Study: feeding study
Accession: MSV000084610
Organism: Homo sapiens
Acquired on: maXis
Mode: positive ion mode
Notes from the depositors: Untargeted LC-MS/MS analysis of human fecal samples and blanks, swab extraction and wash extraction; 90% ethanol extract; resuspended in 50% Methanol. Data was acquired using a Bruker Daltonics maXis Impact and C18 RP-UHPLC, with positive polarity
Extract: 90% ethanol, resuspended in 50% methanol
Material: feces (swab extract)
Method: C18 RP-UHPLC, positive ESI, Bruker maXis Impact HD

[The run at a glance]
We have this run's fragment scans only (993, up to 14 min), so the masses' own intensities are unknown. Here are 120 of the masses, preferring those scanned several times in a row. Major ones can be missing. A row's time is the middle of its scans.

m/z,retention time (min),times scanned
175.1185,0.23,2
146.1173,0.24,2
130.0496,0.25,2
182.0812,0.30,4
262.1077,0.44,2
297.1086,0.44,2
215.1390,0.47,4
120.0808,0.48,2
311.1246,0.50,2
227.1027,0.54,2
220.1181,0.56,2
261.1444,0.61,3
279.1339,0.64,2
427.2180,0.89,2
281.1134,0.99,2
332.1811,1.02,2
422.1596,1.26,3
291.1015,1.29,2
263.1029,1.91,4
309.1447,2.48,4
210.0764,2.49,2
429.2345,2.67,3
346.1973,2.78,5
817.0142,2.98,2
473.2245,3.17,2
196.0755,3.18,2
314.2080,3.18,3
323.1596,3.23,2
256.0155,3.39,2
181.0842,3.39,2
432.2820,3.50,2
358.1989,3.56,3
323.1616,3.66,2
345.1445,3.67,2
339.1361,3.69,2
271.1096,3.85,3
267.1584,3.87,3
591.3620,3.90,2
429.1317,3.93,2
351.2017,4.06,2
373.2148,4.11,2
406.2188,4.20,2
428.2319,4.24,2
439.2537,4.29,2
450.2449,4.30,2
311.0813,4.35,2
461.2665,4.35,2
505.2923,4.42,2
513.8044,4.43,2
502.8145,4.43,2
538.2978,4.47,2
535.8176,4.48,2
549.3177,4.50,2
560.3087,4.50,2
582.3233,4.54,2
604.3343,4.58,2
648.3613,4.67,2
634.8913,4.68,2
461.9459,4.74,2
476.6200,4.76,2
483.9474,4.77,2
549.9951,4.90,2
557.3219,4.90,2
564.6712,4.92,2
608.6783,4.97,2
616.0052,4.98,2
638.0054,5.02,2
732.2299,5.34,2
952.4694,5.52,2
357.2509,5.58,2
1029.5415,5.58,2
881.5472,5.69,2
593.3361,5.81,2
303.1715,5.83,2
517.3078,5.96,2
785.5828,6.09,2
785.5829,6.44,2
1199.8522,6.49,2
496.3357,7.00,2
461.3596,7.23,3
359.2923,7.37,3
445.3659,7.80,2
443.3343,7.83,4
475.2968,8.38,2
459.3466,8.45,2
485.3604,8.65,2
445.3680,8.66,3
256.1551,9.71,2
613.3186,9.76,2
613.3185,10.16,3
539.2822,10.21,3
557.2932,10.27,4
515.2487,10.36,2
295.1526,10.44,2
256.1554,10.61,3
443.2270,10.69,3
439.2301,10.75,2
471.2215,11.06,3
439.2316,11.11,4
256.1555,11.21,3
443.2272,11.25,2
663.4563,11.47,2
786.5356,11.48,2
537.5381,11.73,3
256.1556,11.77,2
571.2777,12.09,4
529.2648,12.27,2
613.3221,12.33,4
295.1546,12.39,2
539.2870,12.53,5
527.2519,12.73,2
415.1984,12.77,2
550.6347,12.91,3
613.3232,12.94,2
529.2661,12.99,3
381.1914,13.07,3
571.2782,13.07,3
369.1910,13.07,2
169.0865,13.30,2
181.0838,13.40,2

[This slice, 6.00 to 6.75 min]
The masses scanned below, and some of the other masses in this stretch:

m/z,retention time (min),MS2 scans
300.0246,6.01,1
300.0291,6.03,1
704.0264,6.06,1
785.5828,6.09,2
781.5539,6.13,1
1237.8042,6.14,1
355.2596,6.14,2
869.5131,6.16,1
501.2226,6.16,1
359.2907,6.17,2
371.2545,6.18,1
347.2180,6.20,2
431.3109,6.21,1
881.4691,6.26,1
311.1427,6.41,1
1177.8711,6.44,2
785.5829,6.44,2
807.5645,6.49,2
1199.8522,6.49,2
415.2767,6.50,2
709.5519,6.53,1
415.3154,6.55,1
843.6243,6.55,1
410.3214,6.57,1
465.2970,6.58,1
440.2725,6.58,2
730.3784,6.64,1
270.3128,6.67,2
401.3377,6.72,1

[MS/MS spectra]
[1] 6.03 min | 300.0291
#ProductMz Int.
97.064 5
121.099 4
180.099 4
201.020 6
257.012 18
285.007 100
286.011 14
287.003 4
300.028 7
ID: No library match. Ranked ion formulas (unconfirmed): C10H10N3O6S+, score 0.58. Top candidate: [M+H]+ of C10H9N3O6S.

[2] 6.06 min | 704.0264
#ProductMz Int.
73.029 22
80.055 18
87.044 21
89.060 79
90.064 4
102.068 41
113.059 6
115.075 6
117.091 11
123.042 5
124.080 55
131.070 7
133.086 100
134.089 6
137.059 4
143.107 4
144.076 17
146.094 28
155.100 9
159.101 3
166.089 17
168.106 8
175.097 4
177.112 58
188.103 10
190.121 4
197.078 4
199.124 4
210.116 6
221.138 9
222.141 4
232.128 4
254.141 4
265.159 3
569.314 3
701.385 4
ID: Level 4: C18H20ClF2N3O22 | [M+H]+.
Fragment ions: 73.029 C3H5O2+ | 87.044 C4H7O2+ | 89.060 C4H9O2+ | 113.059 C6H9O2+ | 115.075 C6H11O2+ | 117.091 C6H13O2+ | 131.070 C6H11O3+ | 133.086 C6H13O3+ | 137.059 C8H9O2+ | 144.076 C5H10N3O2+ | 146.094 C5H12N3O2+ | 175.097 C8H15O4+ | 177.112 C8H17O4+ | 188.103 C7H14N3O3+

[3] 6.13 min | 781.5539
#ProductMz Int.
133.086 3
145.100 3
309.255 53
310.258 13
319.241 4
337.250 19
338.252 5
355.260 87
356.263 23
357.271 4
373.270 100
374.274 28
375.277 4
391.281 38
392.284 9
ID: Best ion formula, uncertain: C48H77O8+. This scan alone may not settle the call.

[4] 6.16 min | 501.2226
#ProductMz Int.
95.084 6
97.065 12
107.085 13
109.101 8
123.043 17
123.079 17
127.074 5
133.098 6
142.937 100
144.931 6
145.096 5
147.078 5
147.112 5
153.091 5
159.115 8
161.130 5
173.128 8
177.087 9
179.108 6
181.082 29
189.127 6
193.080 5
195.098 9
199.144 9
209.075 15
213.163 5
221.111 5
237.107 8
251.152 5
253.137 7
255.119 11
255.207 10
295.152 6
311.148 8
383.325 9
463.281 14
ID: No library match. No formula scored well. Low-mass fragments fit 147.112 C6H15N2O2+, 145.096 C6H13N2O2+.

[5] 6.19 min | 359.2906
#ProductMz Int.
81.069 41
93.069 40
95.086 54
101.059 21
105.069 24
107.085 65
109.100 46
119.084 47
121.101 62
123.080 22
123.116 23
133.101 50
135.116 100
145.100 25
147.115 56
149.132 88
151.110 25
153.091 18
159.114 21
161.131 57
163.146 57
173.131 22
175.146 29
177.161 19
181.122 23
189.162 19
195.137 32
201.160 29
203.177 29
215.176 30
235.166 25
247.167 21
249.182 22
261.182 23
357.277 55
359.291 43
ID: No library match. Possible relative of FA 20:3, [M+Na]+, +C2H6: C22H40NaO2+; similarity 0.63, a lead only. Ranked ion formulas (unconfirmed): C19H39N2O4+, score 0.25. Low-mass fragments fit 95.086 C7H11+.

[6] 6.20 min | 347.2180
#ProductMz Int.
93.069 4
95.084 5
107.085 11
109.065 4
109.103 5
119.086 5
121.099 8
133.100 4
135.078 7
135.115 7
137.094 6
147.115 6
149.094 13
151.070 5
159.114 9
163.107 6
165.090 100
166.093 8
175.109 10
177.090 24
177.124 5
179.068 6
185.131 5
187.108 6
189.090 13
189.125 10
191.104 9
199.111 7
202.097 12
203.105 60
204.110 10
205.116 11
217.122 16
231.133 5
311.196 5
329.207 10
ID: Best ion formula, uncertain: C16H31N2O6+. The call may need more than this one scan. Estimated probability 0.51.
Fragment ions: 93.069 C7H9+ | 107.085 C8H11+ | 109.065 C7H9O+ | 119.086 C9H11+ | 133.100 C10H13+ | 151.070 C4H11N2O4+ | 159.114 C7H15N2O2+ | 163.107 C6H15N2O3+ | 175.109 C7H15N2O3+ | 177.090 C11H13O2+ | 177.124 C7H17N2O3+ | 179.068 C5H11N2O5+ | 185.131 C14H17+ | 187.108 C8H15N2O3+ | 189.090 C12H13O2+ | 189.125 C8H17N2O3+ | 191.104 C7H15N2O4+ | 199.111 C14H15O+ | 203.105 C8H15N2O4+ | 217.122 C14H17O2+ | 231.133 C10H19N2O4+ | 311.196 C16H27N2O4+ (2 H2O lost) | 329.207 C16H29N2O5+ (H2O lost)

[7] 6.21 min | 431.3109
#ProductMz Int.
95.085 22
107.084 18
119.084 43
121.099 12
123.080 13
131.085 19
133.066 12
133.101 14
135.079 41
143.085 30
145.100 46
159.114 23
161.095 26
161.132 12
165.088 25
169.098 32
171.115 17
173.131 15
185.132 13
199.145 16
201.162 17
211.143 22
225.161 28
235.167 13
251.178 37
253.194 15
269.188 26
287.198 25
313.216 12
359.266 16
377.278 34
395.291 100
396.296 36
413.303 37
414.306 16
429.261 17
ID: Best ion formula, uncertain: C22H43N2O6+. The call may need more than this one scan. Estimated probability 0.53.
Possible structures for C22H42N2O6 [M+H]+ (probability): N-3-hydroxy-13-methyl-hexadecanoyl glycyl-serine, CC(C)CCCCCCCCCCCC(O)CC(=O)NCC(=O)NC(CO)C(=O)O (28%) | none of these (72%)
Fragment ions: 95.085 C7H11+ | 123.080 C8H11O+ | 131.085 C10H11+ | 133.066 C9H9O+ | 133.101 C10H13+ | 135.079 C9H11O+ | 143.085 C11H11+ | 159.114 C7H15N2O2+ | 161.095 C11H13O+ | 161.132 C12H17+ | 165.088 C5H13N2O4+ | 169.098 C8H13N2O2+ | 185.132 C14H17+ | 199.145 C10H19N2O2+ | 211.143 C11H19N2O2+ | 225.161 C12H21N2O2+ | 235.167 C10H23N2O4+ | 287.198 C14H27N2O4+ | 313.216 C21H29O2+ | 395.291 C22H39N2O4+ (2 H2O lost) | 413.303 C22H41N2O5+ (H2O lost)

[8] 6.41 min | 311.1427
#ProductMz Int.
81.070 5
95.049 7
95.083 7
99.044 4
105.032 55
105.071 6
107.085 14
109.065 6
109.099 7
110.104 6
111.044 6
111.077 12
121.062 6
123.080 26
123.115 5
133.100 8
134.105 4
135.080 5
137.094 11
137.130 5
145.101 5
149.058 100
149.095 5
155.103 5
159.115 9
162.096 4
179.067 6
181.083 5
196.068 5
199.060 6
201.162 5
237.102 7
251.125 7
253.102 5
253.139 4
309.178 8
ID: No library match. No formula scored well. Low-mass fragments fit 105.071 C8H9+, 81.070 C6H9+.

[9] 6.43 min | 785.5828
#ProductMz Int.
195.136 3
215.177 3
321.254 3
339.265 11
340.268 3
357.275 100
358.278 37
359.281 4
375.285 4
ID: Best ion formula, uncertain: C48H79O8+. The selected precursor is its M+2 isotope peak.

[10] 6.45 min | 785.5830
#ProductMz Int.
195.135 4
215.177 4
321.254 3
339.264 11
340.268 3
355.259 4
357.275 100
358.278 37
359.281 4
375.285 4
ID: Best ion formula, uncertain: C48H79O8+. The selected precursor is its M+2 isotope peak.

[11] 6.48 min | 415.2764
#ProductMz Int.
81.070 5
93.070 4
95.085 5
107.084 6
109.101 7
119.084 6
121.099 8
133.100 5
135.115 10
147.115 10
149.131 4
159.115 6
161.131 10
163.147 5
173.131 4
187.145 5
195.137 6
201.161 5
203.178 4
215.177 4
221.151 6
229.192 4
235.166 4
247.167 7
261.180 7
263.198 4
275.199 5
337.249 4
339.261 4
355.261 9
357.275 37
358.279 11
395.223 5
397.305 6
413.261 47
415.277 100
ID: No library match. No formula scored well. Low-mass fragments fit 93.070 C7H9+, 81.070 C6H9+.

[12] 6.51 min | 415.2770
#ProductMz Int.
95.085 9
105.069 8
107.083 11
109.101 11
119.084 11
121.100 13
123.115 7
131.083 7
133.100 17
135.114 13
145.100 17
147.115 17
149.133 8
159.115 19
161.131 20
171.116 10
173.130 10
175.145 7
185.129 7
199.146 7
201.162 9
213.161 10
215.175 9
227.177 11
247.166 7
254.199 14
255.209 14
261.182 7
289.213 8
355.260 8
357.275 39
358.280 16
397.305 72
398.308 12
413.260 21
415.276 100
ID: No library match. No formula scored well. Low-mass fragments fit 149.133 C11H17+.

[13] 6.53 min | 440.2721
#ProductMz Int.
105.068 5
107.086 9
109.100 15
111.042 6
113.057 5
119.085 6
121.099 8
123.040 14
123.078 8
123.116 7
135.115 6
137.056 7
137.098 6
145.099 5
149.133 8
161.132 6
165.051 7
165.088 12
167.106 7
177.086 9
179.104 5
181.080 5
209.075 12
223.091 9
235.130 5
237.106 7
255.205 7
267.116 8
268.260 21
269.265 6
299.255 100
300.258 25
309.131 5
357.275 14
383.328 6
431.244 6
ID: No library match. No formula scored well. Mass differences fit C2H8NO4P to 299.255. Low-mass fragments fit 149.133 C11H17+, 137.098 C9H13O+, 107.086 C8H11+.

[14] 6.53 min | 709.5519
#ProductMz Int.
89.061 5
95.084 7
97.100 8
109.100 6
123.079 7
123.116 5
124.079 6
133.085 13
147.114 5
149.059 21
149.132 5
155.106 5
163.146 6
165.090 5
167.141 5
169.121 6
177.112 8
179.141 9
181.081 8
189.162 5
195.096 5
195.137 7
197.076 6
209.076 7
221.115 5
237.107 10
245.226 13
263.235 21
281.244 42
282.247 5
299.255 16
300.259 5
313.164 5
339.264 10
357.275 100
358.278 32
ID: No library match. No formula scored well. Low-mass fragments fit 97.100 C7H13+, 89.061 C4H9O2+.

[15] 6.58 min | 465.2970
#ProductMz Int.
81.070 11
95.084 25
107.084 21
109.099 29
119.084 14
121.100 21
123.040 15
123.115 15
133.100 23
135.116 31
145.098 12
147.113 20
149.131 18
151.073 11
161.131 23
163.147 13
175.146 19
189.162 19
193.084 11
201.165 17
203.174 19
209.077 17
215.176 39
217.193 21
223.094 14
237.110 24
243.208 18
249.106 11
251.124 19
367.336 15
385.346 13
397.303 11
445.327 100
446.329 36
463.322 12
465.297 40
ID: Best ion formula, uncertain: C30H41O4+. The call may need more than this one scan. Some main peaks are unassigned, so the spectrum may be mixed.

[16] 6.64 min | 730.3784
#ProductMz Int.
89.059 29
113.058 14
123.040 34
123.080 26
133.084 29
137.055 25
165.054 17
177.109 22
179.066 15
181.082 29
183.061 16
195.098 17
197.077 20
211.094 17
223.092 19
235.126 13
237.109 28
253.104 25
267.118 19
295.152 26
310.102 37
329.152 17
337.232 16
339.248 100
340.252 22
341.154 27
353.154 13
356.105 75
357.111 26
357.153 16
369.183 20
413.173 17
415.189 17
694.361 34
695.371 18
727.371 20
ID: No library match. No formula scored well. Mass differences fit 2 H2O to 694.361. Low-mass fragments fit 89.059 C4H9O2+.

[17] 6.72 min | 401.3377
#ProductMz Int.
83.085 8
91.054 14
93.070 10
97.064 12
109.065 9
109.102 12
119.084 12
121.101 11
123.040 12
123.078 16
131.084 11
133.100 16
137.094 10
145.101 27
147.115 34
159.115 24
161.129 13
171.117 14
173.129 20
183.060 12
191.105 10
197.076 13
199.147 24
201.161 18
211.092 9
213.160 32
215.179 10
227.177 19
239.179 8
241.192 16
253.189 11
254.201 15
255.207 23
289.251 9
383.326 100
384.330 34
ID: Ion formula C27H45O2+; adduct and structure open. This scan alone may not settle the call. Some main peaks are unassigned, so the spectrum may be mixed.

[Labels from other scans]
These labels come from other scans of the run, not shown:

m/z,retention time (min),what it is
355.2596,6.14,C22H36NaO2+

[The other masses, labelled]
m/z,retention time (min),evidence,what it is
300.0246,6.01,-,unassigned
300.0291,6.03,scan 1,unassigned
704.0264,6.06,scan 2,probably C18H20ClF2N3O22 [M+H]+
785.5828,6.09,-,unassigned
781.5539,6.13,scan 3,tentatively C48H77O8+
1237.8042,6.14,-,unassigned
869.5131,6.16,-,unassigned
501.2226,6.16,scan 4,unassigned
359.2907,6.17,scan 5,unassigned
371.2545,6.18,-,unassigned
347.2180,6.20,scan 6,tentatively C16H31N2O6+
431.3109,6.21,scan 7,tentatively C22H43N2O6+
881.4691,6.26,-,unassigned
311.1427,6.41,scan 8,unassigned
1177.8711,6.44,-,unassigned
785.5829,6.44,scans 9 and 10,perhaps an isotope peak of C48H79O8+
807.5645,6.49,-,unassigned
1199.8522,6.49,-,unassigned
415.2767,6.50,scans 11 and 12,unassigned
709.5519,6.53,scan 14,unassigned
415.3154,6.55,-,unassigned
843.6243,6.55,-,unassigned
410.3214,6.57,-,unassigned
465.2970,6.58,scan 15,tentatively C30H41O4+ (the spectrum may be mixed)
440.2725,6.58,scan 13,unassigned
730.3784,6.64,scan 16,unassigned
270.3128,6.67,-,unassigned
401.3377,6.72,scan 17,probably C27H45O2+ (the spectrum may be mixed)